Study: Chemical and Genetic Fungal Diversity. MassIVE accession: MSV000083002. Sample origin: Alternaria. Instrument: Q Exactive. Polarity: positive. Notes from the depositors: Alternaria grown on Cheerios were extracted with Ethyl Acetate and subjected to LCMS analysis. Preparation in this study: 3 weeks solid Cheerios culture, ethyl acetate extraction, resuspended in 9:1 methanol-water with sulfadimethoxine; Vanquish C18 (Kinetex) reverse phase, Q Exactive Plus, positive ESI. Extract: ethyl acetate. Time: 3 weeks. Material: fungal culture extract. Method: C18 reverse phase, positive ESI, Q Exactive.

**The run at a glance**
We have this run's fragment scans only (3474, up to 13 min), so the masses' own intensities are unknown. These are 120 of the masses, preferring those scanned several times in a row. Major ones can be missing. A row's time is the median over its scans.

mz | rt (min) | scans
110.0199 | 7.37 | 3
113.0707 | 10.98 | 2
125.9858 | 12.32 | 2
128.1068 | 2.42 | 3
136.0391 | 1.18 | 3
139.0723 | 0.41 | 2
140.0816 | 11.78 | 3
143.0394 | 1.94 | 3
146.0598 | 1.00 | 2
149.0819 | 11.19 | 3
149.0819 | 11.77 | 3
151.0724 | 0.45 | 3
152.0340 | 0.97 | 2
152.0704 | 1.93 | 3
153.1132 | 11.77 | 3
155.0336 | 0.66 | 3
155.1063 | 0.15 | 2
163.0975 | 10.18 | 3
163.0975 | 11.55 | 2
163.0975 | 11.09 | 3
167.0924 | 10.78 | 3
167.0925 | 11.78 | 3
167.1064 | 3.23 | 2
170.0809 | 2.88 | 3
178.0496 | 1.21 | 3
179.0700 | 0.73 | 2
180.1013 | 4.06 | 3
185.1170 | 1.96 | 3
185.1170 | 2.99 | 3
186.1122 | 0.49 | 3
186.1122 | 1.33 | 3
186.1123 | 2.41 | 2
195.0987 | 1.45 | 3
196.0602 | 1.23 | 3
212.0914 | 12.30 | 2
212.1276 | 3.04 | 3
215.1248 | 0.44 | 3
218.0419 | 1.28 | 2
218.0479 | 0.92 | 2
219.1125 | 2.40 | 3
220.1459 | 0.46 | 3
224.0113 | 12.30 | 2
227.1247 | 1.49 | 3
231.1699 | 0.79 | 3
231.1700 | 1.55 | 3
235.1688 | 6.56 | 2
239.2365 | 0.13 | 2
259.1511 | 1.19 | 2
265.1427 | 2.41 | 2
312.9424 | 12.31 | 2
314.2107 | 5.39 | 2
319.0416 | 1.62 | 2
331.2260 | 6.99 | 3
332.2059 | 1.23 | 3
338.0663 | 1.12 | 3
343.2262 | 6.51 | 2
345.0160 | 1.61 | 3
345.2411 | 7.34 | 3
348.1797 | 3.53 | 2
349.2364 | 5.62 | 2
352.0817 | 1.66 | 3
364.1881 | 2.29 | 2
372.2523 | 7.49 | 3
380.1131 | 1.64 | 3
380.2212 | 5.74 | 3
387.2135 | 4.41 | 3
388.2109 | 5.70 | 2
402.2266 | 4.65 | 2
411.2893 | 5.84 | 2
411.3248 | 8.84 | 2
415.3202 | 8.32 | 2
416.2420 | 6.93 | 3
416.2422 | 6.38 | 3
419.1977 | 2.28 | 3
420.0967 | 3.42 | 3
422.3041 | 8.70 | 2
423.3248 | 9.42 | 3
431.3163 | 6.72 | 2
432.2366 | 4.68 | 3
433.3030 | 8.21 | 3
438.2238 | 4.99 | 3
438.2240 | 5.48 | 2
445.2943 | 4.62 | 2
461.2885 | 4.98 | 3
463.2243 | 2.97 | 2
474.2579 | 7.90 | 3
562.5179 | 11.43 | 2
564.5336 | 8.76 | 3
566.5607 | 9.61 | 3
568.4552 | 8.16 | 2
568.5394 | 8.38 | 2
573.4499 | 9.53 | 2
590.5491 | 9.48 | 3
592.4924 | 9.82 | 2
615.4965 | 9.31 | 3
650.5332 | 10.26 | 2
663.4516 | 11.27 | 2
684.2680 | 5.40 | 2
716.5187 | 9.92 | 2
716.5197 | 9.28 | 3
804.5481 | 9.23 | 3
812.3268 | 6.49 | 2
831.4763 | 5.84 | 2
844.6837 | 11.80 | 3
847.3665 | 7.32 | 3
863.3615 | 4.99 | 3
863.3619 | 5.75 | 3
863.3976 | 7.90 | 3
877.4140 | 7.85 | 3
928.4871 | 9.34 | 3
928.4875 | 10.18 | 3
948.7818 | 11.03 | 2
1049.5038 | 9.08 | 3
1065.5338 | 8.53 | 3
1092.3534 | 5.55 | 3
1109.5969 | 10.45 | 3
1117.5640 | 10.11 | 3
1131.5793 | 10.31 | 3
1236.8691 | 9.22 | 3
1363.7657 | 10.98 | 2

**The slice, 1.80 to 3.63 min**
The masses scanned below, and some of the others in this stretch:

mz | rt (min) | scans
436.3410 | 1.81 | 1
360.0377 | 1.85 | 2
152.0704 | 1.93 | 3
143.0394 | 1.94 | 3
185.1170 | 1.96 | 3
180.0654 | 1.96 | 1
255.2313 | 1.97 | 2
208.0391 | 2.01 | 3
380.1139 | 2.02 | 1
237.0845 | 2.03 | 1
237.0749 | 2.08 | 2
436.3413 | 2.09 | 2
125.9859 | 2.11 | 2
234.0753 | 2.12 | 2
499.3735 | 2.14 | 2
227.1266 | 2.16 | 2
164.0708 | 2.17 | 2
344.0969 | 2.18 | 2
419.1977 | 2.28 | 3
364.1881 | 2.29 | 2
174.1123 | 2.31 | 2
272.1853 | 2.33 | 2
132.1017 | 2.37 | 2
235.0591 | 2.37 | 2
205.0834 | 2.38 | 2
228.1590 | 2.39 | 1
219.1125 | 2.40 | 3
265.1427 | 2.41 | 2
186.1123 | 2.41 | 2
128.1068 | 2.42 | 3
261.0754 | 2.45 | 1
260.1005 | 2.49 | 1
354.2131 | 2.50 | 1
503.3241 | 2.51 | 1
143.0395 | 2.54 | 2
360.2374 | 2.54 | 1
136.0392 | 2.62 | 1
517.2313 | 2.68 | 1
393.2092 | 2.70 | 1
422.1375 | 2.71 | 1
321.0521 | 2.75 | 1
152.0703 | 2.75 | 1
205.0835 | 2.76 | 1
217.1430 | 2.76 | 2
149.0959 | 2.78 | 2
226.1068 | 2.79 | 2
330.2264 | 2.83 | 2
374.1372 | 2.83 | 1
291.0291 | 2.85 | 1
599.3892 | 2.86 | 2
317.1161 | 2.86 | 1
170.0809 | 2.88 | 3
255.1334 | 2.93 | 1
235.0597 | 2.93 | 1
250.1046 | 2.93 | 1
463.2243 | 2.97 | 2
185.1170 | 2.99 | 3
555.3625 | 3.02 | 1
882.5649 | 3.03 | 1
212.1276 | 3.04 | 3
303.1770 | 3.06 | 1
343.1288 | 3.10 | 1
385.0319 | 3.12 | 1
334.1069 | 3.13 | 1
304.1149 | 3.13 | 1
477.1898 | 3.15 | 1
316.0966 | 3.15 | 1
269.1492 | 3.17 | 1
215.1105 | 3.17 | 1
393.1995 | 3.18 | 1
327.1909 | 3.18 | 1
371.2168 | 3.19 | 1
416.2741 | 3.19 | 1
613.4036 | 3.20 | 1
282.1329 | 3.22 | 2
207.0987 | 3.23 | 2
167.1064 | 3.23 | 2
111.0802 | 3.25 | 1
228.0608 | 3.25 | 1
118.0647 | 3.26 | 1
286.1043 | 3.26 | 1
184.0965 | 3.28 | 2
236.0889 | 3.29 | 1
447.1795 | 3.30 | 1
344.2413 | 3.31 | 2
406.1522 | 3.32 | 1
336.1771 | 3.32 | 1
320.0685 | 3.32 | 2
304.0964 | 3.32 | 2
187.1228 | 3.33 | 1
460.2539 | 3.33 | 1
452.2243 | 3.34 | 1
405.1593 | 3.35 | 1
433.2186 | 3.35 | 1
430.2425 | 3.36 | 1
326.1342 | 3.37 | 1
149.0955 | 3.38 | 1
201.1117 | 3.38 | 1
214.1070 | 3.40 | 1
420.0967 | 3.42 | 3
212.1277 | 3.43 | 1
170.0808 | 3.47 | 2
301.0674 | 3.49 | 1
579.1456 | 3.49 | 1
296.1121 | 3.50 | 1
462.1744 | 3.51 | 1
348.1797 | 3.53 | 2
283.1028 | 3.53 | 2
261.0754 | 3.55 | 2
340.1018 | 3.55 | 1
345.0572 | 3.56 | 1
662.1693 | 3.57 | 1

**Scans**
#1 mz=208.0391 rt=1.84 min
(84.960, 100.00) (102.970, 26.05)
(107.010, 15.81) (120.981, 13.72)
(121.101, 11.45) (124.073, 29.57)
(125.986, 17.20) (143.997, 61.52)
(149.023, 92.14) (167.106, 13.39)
Formula: undetermined. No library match.

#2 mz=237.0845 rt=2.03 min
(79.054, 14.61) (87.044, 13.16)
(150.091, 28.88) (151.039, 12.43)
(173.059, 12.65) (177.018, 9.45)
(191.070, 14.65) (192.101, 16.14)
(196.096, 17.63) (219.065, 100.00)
Low-mass fragments fit 87.044 C4H7O2+, 79.054 C6H7+. Formula: undetermined. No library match.

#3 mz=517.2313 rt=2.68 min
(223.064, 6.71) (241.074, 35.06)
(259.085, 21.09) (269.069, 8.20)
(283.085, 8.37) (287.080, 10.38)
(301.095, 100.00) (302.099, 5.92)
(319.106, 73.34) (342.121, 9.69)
Formula candidates: C22H37N4O8S+ 0.14. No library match.

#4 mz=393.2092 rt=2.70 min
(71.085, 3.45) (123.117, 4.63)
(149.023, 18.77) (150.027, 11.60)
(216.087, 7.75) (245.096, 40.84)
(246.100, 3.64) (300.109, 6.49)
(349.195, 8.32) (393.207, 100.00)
Tentative composition C16H34NaO9+. This ion alone may not settle the call.

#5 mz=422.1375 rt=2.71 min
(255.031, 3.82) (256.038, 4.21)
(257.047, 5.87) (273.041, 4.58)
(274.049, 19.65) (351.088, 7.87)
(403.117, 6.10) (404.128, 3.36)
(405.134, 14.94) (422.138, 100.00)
Reads as iron adduct ion (FeC17H33NO5Cl+).

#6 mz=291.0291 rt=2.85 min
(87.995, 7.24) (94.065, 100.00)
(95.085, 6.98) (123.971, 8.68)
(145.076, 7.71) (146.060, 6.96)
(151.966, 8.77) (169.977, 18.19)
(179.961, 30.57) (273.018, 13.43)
Likely formula C11H12Cl2N2O3 ([M+H]+, ion C11H13Cl2N2O3+).
Structure candidates for C11H12Cl2N2O3 [M+H]+, most likely first: Nc1ccc(C(=O)C(CO)NC(=O)C(Cl)Cl)cc1 (13%); O=C(NC(CO)C(=O)Nc1ccccc1)C(Cl)Cl (in silico) (11%); not listed (76%)
Peak assignments: m/z 87.995 C3H3ClN+; m/z 94.065 C6H8N+ loss of C5H5Cl2NO3; m/z 95.085 C7H11+ loss of C4H2Cl2N2O3; m/z 123.971 C3H4Cl2N+ loss of C8H9NO3; m/z 145.076 C9H9N2+ loss of C2H4Cl2O3; m/z 146.060 C9H8NO+ loss of C2H5Cl2NO2; m/z 151.966 C4H4Cl2NO+ loss of C7H9NO2; m/z 169.977 C4H6Cl2NO2+ loss of C7H7NO; m/z 179.961 C5H4Cl2NO2+ loss of C6H9NO; m/z 273.018 C11H11Cl2N2O2+ loss of H2O

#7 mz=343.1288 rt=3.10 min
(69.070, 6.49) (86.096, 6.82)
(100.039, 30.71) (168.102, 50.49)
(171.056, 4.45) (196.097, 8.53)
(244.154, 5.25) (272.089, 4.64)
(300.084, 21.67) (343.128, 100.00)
Low-mass fragments fit 100.039 C4H6NO2+, 86.096 C5H12N+, 69.070 C5H9+. Formula: undetermined. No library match.

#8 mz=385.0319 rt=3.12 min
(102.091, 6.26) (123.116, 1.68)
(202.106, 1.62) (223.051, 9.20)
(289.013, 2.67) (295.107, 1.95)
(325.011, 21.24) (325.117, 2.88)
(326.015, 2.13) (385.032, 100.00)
Likely formula C14H16Cl2N2O5 ([M+Na]+, ion C14H16Cl2N2NaO5+). This ion alone may not settle the call.
Peak assignments: m/z 102.091 C5H12NO+; m/z 123.116 C9H15+; m/z 202.106 C9H16NO4+ loss of C5Cl2NNaO; m/z 289.013 C11H11Cl2N2O3+ loss of C3H5NaO2; m/z 325.011 C12H12Cl2N2NaO3+ loss of C2H4O2; m/z 385.032 C14H16Cl2N2NaO5+ precursor

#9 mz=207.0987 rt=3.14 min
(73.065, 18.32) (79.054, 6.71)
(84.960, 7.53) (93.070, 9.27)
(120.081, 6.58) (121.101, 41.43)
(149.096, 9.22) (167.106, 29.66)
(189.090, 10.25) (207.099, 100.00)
Low-mass fragments fit 121.101 C9H13+, 93.070 C7H9+, 79.054 C6H7+, 73.065 C4H9O+. Formula candidates: C10H16NaO3+ 0.19. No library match.

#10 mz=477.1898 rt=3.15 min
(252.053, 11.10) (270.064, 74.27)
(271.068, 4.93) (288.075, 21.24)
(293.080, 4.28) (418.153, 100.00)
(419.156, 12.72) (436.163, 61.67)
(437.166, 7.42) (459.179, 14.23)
Precursor loses H2O to 459.179. Formula candidates: C20H33N2O9S+ 0.14. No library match.

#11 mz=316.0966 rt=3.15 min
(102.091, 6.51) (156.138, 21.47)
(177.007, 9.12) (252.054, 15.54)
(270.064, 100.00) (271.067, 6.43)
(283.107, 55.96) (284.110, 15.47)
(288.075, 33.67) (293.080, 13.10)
Low-mass fragments fit 102.091 C5H12NO+. Formula: undetermined. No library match.

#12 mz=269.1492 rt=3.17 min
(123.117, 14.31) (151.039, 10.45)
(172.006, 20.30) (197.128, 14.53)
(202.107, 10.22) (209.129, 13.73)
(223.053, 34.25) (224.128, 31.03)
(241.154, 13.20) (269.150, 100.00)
Likely formula C13H20N2O4 ([M+H]+, ion C13H21N2O4+). A better scan would help confirm this.
Peak assignments: m/z 123.117 C9H15+ loss of C4H6N2O4; m/z 151.039 C8H7O3+ loss of C5H14N2O; m/z 197.128 C10H17N2O2+ loss of C3H4O2; m/z 202.107 C9H16NO4+ loss of C4H5N; m/z 209.129 C11H17N2O2+ loss of C2H4O2; m/z 224.128 C12H18NO3+ loss of CH3NO; m/z 241.154 C12H21N2O3+ loss of CO; m/z 269.150 C13H21N2O4+ precursor

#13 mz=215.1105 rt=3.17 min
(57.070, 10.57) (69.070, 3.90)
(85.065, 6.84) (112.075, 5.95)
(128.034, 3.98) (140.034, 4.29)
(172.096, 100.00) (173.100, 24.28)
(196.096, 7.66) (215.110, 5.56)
Composition C10H16NO4+; not identified further. The selected precursor is its M+1 isotope peak.

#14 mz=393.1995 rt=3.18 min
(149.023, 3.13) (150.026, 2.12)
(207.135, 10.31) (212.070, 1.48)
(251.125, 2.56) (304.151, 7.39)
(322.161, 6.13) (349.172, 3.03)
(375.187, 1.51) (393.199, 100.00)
Tentative composition C18H30N2NaO6+.
Peak assignments: m/z 149.023 C8H5O3+; m/z 207.135 C11H20NaO2+ loss of C7H10N2O4; m/z 212.070 C13H10NO2+; m/z 251.125 C12H20NaO4+ loss of C6H10N2O2; m/z 304.151 C15H23NNaO4+ loss of C3H7NO2; m/z 322.161 C15H25NNaO5+ loss of C3H5NO; m/z 349.172 C16H26N2NaO5+ loss of C2H4O; m/z 375.187 C18H28N2NaO5+ loss of H2O; m/z 393.199 C18H30N2NaO6+ precursor

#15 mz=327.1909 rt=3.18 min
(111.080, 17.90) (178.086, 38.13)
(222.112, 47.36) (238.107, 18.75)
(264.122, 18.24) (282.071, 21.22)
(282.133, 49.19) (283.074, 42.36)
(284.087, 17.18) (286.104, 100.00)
Precursor loses C2H7N to 282.133. Low-mass fragments fit 111.080 C7H11O+. Formula: undetermined. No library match.

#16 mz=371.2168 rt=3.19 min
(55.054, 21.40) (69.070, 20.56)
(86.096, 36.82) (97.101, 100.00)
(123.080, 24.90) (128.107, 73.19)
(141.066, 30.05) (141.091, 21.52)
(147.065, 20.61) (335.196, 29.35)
Tentative composition C18H31N2O6+. This ion alone may not settle the call.
Peak assignments: m/z 55.054 C4H7+; m/z 69.070 C5H9+; m/z 86.096 C5H12N+; m/z 97.101 C7H13+; m/z 123.080 C8H11O+; m/z 128.107 C7H14NO+; m/z 141.066 C6H9N2O2+; m/z 141.091 C8H13O2+; m/z 147.065 C6H11O4+; m/z 335.196 C18H27N2O4+ loss of 2 H2O

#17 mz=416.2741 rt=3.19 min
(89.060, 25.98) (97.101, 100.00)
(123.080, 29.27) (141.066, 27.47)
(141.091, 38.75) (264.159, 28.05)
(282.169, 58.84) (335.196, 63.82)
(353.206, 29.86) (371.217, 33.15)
Precursor loses C2H7N to 371.217. Formula candidates: C20H38N3O6+ 0.52. Top candidate: [M+H]+ of C20H37N3O6. If C20H38N3O6+: fragment formulas: 371.217 C18H31N2O6+, 353.206 C18H29N2O5+, 335.196 C18H27N2O4+, 282.169 C15H24NO4+, 141.091 C8H13O2+, 141.066 C6H9N2O2+, 123.080 C8H11O+, 97.101 C7H13+, 89.060 C4H9O2+. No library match.

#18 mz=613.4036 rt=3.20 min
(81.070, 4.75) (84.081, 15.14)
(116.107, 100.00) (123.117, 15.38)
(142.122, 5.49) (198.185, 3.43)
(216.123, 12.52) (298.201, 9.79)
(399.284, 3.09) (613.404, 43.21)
Likely formula C32H56N2O9 ([M+H]+, ion C32H57N2O9+).
Peak assignments: m/z 81.070 C6H9+; m/z 84.081 C5H10N+; m/z 116.107 C6H14NO+; m/z 123.117 C9H15+; m/z 142.122 C8H16NO+; m/z 216.123 C10H18NO4+; m/z 298.201 C16H28NO4+; m/z 613.404 C32H57N2O9+ precursor

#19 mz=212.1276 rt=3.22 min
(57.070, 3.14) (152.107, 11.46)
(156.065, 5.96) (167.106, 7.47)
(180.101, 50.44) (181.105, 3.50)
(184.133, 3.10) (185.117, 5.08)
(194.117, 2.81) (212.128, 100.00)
Composition C11H18NO3+; not identified further.
Peak assignments: m/z 57.070 C4H9+ loss of C7H9NO3; m/z 152.107 C9H14NO+ loss of C2H4O2; m/z 156.065 C7H10NO3+ loss of C4H8; m/z 167.106 C10H15O2+ loss of CH3NO; m/z 180.101 C10H14NO2+ loss of CH4O; m/z 184.133 C10H18NO2+ loss of CO; m/z 185.117 C10H17O3+ loss of HCN; m/z 194.117 C11H16NO2+ loss of H2O; m/z 212.128 C11H18NO3+ precursor

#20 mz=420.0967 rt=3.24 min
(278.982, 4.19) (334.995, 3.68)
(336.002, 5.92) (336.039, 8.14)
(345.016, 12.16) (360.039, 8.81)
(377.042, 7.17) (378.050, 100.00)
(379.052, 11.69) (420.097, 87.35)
Reads as iron adduct ion (FeC18H24N2O6+).

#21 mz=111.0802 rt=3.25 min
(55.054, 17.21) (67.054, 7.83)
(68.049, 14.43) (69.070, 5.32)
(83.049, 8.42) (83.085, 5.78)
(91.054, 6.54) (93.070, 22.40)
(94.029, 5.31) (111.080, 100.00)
Likely formula C7H10O ([M+H]+, ion C7H11O+).
Peak assignments: m/z 55.054 C4H7+ loss of C3H4O; m/z 67.054 C5H7+ loss of C2H4O; m/z 69.070 C5H9+ loss of C2H2O; m/z 83.049 C5H7O+ loss of C2H4; m/z 83.085 C6H11+ loss of CO; m/z 93.070 C7H9+ loss of H2O; m/z 111.080 C7H11O+ precursor

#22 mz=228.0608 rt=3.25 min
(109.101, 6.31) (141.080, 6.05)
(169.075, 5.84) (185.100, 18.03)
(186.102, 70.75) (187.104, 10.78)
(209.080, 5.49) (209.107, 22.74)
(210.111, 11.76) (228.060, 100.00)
Formula: undetermined. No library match.

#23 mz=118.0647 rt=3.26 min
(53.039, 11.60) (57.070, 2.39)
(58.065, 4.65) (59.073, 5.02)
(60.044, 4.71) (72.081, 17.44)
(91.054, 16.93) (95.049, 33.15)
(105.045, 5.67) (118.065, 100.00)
Tentative composition C8H8N+.

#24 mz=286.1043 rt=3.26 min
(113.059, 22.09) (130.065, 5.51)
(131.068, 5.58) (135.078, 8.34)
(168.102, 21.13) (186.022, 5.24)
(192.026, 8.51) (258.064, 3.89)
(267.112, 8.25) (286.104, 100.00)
Tentative composition C14H17NNaO4+.
Peak assignments: m/z 113.059 C6H9O2+ loss of C8H8NNaO2; m/z 130.065 C9H8N+ loss of C5H9NaO4; m/z 135.078 C7H12NaO+ loss of C7H5NO3; m/z 168.102 C9H14NO2+ loss of C5H3NaO2; m/z 192.026 C7H7NNaO4+ loss of C7H10; m/z 286.104 C14H17NNaO4+ precursor

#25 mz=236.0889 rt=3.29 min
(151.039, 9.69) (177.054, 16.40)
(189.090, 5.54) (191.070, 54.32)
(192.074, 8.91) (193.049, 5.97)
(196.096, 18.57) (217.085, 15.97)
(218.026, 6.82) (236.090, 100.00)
Tentative composition C12H14NO4+.
Peak assignments: m/z 151.039 C8H7O3+ loss of C4H7NO; m/z 177.054 C10H9O3+ loss of C2H5NO; m/z 191.070 C11H11O3+ loss of CH3NO; m/z 193.049 C10H9O4+ loss of C2H5N; m/z 236.090 C12H14NO4+ precursor

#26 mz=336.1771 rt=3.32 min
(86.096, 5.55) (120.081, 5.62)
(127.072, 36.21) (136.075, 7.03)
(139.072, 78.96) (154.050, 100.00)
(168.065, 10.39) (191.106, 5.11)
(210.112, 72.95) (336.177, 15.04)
Tentative composition C16H27NNaO5+. This ion alone may not settle the call.
Peak assignments: m/z 86.096 C5H12N+; m/z 120.081 C8H10N+; m/z 127.072 C5H12NaO2+; m/z 136.075 C8H10NO+; m/z 139.072 C6H12NaO2+ loss of C10H15NO3; m/z 154.050 C7H8NO3+ loss of C9H19NaO2; m/z 168.065 C8H10NO3+ loss of C8H17NaO2; m/z 191.106 C12H15O2+; m/z 210.112 C11H16NO3+ loss of C5H11NaO2; m/z 336.177 C16H27NNaO5+ precursor

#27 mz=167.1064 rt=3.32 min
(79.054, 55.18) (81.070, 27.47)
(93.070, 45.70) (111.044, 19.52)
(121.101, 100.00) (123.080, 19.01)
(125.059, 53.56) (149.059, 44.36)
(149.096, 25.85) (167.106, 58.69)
Composition C10H15O2+; not identified further.
Peak assignments: m/z 79.054 C6H7+ loss of C4H8O2; m/z 81.070 C6H9+ loss of C4H6O2; m/z 93.070 C7H9+ loss of C3H6O2; m/z 111.044 C6H7O2+ loss of C4H8; m/z 121.101 C9H13+ loss of CH2O2; m/z 123.080 C8H11O+ loss of C2H4O; m/z 125.059 C7H9O2+ loss of C3H6; m/z 149.096 C10H13O+ loss of H2O; m/z 167.106 C10H15O2+ precursor

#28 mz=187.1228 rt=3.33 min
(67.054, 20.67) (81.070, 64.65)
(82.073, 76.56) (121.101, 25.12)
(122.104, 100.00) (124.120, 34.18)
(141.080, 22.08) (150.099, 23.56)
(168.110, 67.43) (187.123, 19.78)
Precursor loses C2H6O to 141.080. Low-mass fragments fit 81.070 C6H9+, 67.054 C5H7+. Formula: undetermined. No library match.

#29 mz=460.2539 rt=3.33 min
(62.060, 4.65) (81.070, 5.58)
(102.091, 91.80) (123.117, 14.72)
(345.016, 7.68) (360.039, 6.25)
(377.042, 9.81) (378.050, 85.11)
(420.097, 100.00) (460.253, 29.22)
Low-mass fragments fit 123.117 C9H15+, 102.091 C5H12NO+, 81.070 C6H9+. Formula: undetermined. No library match.

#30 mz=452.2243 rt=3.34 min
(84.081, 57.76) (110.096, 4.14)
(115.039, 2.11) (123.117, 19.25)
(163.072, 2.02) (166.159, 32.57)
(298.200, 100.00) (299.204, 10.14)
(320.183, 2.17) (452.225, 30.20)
[M+Na]+ of C21H35NO8; best candidate, uncertain: COC(=O)CCC(=O)OCCN1C(C)(C)CC(OC(=O)CCC(=O)OC)CC1(C)C.
Structure candidates for C21H35NO8 [M+Na]+, most likely first: COC(=O)CCC(=O)OCCN1C(C)(C)CC(OC(=O)CCC(=O)OC)CC1(C)C (52%); not listed (48%)
Peak assignments: m/z 84.081 C5H10N+; m/z 110.096 C7H12N+; m/z 123.117 C9H15+; m/z 166.159 C11H20N+; m/z 298.200 C16H28NO4+ loss of C5H7NaO4; m/z 452.225 C21H35NNaO8+ precursor

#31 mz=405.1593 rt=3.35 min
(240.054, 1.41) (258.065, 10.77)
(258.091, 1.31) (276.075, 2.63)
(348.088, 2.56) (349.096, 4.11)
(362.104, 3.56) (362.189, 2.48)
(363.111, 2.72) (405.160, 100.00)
Precursor loses C4H8 to 349.096. Formula: undetermined. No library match.

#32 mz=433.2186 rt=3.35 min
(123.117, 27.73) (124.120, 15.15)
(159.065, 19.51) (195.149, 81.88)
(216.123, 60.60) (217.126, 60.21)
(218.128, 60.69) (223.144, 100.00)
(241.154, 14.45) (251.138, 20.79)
Tentative composition C22H34NaO7+. A better scan would help confirm this.

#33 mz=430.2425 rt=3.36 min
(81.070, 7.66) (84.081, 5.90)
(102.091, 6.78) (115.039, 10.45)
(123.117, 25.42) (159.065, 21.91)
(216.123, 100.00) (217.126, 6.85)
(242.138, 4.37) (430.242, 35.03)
Elutes with scan 30, and the two masses fit one molecule, C21H35NO8, as [M+Na]+ there and [M+H]+ here. [M+H]+ of C21H35NO8, probably COC(=O)CCC(=O)OCCN1C(C)(C)CC(OC(=O)CCC(=O)OC)CC1(C)C.
Structure candidates for C21H35NO8 [M+H]+, most likely first: COC(=O)CCC(=O)OCCN1C(C)(C)CC(OC(=O)CCC(=O)OC)CC1(C)C (78%); not listed (22%)
Peak assignments: m/z 81.070 C6H9+; m/z 84.081 C5H10N+ tetrahydropyridinium (piperidine type); m/z 102.091 C5H12NO+; m/z 115.039 C5H7O3+ (*C(=O)CCC(=O)OC); m/z 123.117 C9H15+; m/z 159.065 C7H11O4+ (*CCOC(=O)CCC(=O)OC); m/z 216.123 C10H18NO4+; m/z 242.138 C12H20NO4+ loss of C9H16O4; m/z 430.242 C21H36NO8+ precursor

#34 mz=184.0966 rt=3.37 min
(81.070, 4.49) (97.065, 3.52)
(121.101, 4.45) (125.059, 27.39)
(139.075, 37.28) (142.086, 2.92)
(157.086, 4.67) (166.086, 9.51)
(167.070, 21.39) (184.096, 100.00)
Composition C9H14NO3+; not identified further.
Peak assignments: m/z 81.070 C6H9+ loss of C3H5NO3; m/z 97.065 C6H9O+ loss of C3H5NO2; m/z 125.059 C7H9O2+ loss of C2H5NO; m/z 139.075 C8H11O2+ loss of CH3NO; m/z 142.086 C7H12NO2+ loss of C2H2O; m/z 157.086 C8H13O3+ loss of HCN; m/z 166.086 C9H12NO2+ loss of H2O; m/z 167.070 C9H11O3+ loss of NH3; m/z 184.096 C9H14NO3+ precursor

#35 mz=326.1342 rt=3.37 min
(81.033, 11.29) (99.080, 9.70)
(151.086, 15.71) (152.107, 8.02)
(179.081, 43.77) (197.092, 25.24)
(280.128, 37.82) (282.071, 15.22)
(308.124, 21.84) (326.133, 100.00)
Likely formula C14H19N3O6 ([M+H]+, ion C14H20N3O6+).
Peak assignments: m/z 81.033 C5H5O+; m/z 99.080 C6H11O+; m/z 151.086 C8H11N2O+ loss of C6H9NO5; m/z 152.107 C9H14NO+ loss of C5H6N2O5; m/z 179.081 C9H11N2O2+ loss of C5H9NO4; m/z 197.092 C9H13N2O3+ loss of C5H7NO3; m/z 280.128 C13H18N3O4+ loss of CH2O2; m/z 282.071 C11H12N3O6+ loss of C3H8; m/z 308.124 C14H18N3O5+ loss of H2O; m/z 326.133 C14H20N3O6+ precursor

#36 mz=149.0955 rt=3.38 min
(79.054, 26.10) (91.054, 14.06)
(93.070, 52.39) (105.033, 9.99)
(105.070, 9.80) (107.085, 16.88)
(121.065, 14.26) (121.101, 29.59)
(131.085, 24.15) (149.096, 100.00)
Composition C10H13O+; not identified further.
Peak assignments: m/z 79.054 C6H7+ loss of C4H6O; m/z 91.054 C7H7+ loss of C3H6O; m/z 93.070 C7H9+ loss of C3H4O; m/z 105.033 C7H5O+ loss of C3H8; m/z 105.070 C8H9+ loss of C2H4O; m/z 107.085 C8H11+ loss of C2H2O; m/z 121.065 C8H9O+ loss of C2H4; m/z 121.101 C9H13+ loss of CO; m/z 131.085 C10H11+ loss of H2O; m/z 149.096 C10H13O+ precursor

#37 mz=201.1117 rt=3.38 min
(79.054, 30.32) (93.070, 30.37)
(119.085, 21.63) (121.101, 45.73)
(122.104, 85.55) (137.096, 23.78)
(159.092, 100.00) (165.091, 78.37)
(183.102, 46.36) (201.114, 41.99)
Likely formula C10H16O4 ([M+H]+, ion C10H17O4+).

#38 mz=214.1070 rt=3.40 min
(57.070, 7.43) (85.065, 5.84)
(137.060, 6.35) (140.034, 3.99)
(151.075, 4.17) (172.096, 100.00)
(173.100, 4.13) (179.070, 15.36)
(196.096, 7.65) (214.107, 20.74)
Composition C10H16NO4+; not identified further.
Peak assignments: m/z 57.070 C4H9+ loss of C6H7NO4; m/z 85.065 C5H9O+ loss of C5H7NO3; m/z 137.060 C8H9O2+ loss of C2H7NO2; m/z 151.075 C9H11O2+ loss of CH5NO2; m/z 172.096 C8H14NO3+ loss of C2H2O; m/z 179.070 C10H11O3+ loss of H2O + NH3; m/z 196.096 C10H14NO3+ loss of H2O; m/z 214.107 C10H16NO4+ precursor

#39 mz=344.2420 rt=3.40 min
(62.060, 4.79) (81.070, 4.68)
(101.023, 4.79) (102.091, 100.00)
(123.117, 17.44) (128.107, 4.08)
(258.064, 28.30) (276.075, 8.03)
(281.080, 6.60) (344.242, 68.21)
Likely formula C18H33NO5 ([M+H]+, ion C18H34NO5+).
Structure candidates for C18H33NO5 [M+H]+, most likely first: CCCOC(=O)CCC(=O)OC1CC(C)(C)N(CCO)C(C)(C)C1 (in silico) (7%); CC(C)OC(=O)CCC(=O)OC1CC(C)(C)N(CCO)C(C)(C)C1 (in silico) (4%); not listed (89%)
Peak assignments: m/z 62.060 C2H8NO+; m/z 81.070 C6H9+; m/z 101.023 C4H5O3+; m/z 102.091 C5H12NO+; m/z 123.117 C9H15+; m/z 128.107 C7H14NO+; m/z 344.242 C18H34NO5+ precursor

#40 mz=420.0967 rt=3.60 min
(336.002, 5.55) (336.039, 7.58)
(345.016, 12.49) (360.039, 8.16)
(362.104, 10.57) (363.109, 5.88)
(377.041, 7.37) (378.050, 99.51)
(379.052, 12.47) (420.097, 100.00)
Reads as iron adduct ion (FeC18H24N2O6+).

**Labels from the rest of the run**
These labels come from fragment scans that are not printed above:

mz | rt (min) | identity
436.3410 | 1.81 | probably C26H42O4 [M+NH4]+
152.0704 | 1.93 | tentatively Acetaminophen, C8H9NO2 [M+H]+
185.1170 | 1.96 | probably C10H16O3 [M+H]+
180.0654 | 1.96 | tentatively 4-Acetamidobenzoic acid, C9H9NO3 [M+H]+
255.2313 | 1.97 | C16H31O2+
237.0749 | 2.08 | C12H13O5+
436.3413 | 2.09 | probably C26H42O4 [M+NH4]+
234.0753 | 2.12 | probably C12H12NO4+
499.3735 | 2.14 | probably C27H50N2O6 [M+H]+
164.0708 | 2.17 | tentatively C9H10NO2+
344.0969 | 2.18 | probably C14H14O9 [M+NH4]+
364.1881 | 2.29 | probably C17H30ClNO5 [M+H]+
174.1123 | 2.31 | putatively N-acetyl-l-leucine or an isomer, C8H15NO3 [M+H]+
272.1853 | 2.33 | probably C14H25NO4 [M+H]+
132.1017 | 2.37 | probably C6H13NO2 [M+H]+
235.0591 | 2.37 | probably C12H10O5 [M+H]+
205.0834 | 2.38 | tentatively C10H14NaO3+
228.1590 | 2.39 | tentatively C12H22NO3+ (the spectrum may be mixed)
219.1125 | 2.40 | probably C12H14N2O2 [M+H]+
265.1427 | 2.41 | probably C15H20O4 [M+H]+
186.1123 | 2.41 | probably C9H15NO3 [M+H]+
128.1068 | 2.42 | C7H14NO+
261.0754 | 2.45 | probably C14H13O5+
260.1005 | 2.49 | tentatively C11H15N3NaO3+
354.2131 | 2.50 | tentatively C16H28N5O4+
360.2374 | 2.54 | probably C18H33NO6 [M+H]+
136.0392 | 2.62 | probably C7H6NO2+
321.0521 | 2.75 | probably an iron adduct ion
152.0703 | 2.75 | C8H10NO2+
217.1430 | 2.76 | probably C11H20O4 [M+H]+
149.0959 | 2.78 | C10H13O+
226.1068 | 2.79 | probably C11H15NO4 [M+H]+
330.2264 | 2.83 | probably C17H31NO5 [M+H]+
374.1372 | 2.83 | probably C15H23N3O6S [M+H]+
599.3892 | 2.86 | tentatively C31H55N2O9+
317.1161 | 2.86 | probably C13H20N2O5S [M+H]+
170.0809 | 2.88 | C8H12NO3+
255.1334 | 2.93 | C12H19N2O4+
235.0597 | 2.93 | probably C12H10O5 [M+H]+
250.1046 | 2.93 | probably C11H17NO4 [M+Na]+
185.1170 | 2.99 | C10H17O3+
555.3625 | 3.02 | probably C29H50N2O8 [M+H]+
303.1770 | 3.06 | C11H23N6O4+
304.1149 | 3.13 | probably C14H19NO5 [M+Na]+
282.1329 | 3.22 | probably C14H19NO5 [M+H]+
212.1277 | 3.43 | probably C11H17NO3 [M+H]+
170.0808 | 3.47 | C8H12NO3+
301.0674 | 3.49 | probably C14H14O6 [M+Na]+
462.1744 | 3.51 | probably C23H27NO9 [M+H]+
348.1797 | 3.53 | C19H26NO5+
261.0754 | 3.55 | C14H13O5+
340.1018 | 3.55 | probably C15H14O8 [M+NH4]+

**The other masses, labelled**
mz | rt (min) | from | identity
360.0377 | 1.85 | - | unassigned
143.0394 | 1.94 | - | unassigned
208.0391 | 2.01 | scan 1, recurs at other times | unassigned (perhaps background, or a peak's tail)
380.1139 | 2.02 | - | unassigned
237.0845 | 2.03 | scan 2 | unassigned
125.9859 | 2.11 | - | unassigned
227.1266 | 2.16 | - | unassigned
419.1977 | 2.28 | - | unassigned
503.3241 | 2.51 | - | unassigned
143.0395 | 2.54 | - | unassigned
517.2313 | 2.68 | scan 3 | unassigned
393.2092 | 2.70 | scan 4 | tentatively C16H34NaO9+
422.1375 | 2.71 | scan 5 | probably an iron adduct ion
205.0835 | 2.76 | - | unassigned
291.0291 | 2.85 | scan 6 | probably C11H12Cl2N2O3 [M+H]+
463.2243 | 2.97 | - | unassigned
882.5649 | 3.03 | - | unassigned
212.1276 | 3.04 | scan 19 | C11H18NO3+
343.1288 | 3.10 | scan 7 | unassigned
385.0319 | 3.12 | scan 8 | probably C14H16Cl2N2O5 [M+Na]+
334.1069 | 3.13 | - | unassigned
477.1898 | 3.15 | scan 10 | unassigned
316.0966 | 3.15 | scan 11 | unassigned
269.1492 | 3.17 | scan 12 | probably C13H20N2O4 [M+H]+
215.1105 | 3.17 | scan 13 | perhaps an isotope peak of C10H16NO4+
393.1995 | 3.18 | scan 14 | tentatively C18H30N2NaO6+
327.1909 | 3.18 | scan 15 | unassigned
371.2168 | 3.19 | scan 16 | tentatively C18H31N2O6+
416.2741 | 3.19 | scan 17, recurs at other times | unassigned (perhaps background, or a peak's tail)
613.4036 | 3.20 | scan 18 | probably C32H56N2O9 [M+H]+
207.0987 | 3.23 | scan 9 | unassigned
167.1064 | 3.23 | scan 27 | C10H15O2+
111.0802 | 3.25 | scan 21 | probably C7H10O [M+H]+
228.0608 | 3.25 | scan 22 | unassigned
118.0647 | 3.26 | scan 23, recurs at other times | tentatively C8H8N+ (perhaps background, or a peak's tail)
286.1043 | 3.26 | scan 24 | tentatively C14H17NNaO4+
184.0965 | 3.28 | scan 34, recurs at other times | C9H14NO3+ (perhaps background, or a peak's tail)
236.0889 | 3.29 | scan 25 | tentatively C12H14NO4+
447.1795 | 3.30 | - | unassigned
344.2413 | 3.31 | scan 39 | probably C18H33NO5 [M+H]+
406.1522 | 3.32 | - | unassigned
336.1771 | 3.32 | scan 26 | tentatively C16H27NNaO5+
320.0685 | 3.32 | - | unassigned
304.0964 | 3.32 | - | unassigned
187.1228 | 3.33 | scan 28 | unassigned
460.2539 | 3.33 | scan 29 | unassigned
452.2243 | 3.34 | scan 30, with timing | probably [M+Na]+ of the molecule that gives 430.2425 (C21H35NO8), usually a lab contaminant
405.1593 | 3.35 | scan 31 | unassigned
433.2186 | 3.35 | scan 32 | tentatively C22H34NaO7+
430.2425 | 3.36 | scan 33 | likely COC(=O)CCC(=O)OCCN1C(C)(C)CC(OC(=O)CCC(=O)OC)CC1(C)C, C21H35NO8 [M+H]+, usually a lab contaminant
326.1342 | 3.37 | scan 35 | probably C14H19N3O6 [M+H]+
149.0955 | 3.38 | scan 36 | C10H13O+
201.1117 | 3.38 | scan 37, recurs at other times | probably C10H16O4 [M+H]+ (perhaps background, or a peak's tail)
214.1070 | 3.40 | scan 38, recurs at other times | C10H16NO4+ (perhaps background, or a peak's tail)
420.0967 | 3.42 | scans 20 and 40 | probably an iron adduct ion
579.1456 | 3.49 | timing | probably [2M+Na]+ of the molecule that gives 301.0674 (C14H14O6)
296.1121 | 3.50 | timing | probably [M+NH4]+ of the molecule that gives 301.0674 (C14H14O6)
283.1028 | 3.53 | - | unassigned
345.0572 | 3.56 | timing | probably [M+Na]+ of the molecule that gives 340.1018 (C15H14O8)
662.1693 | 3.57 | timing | probably [2M+NH4]+ of the molecule that gives 340.1018 (C15H14O8)

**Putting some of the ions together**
- At 3.36 min, 2 masses probably come from one molecule, likely COC(=O)CCC(=O)OCCN1C(C)(C)CC(OC(=O)CCC(=O)OC)CC1(C)C (C21H35NO8), usually a lab contaminant: 430.2425 [M+H]+ and 452.2243 [M+Na]+.
- At 3.49 min, 3 masses probably come from one molecule, C14H14O6: 301.0674 [M+Na]+, 296.1121 [M+NH4]+ and 579.1456 [2M+Na]+.
- At 3.55 min, 3 masses probably come from one molecule, C15H14O8: 340.1018 [M+NH4]+, 345.0572 [M+Na]+ and 662.1693 [2M+NH4]+.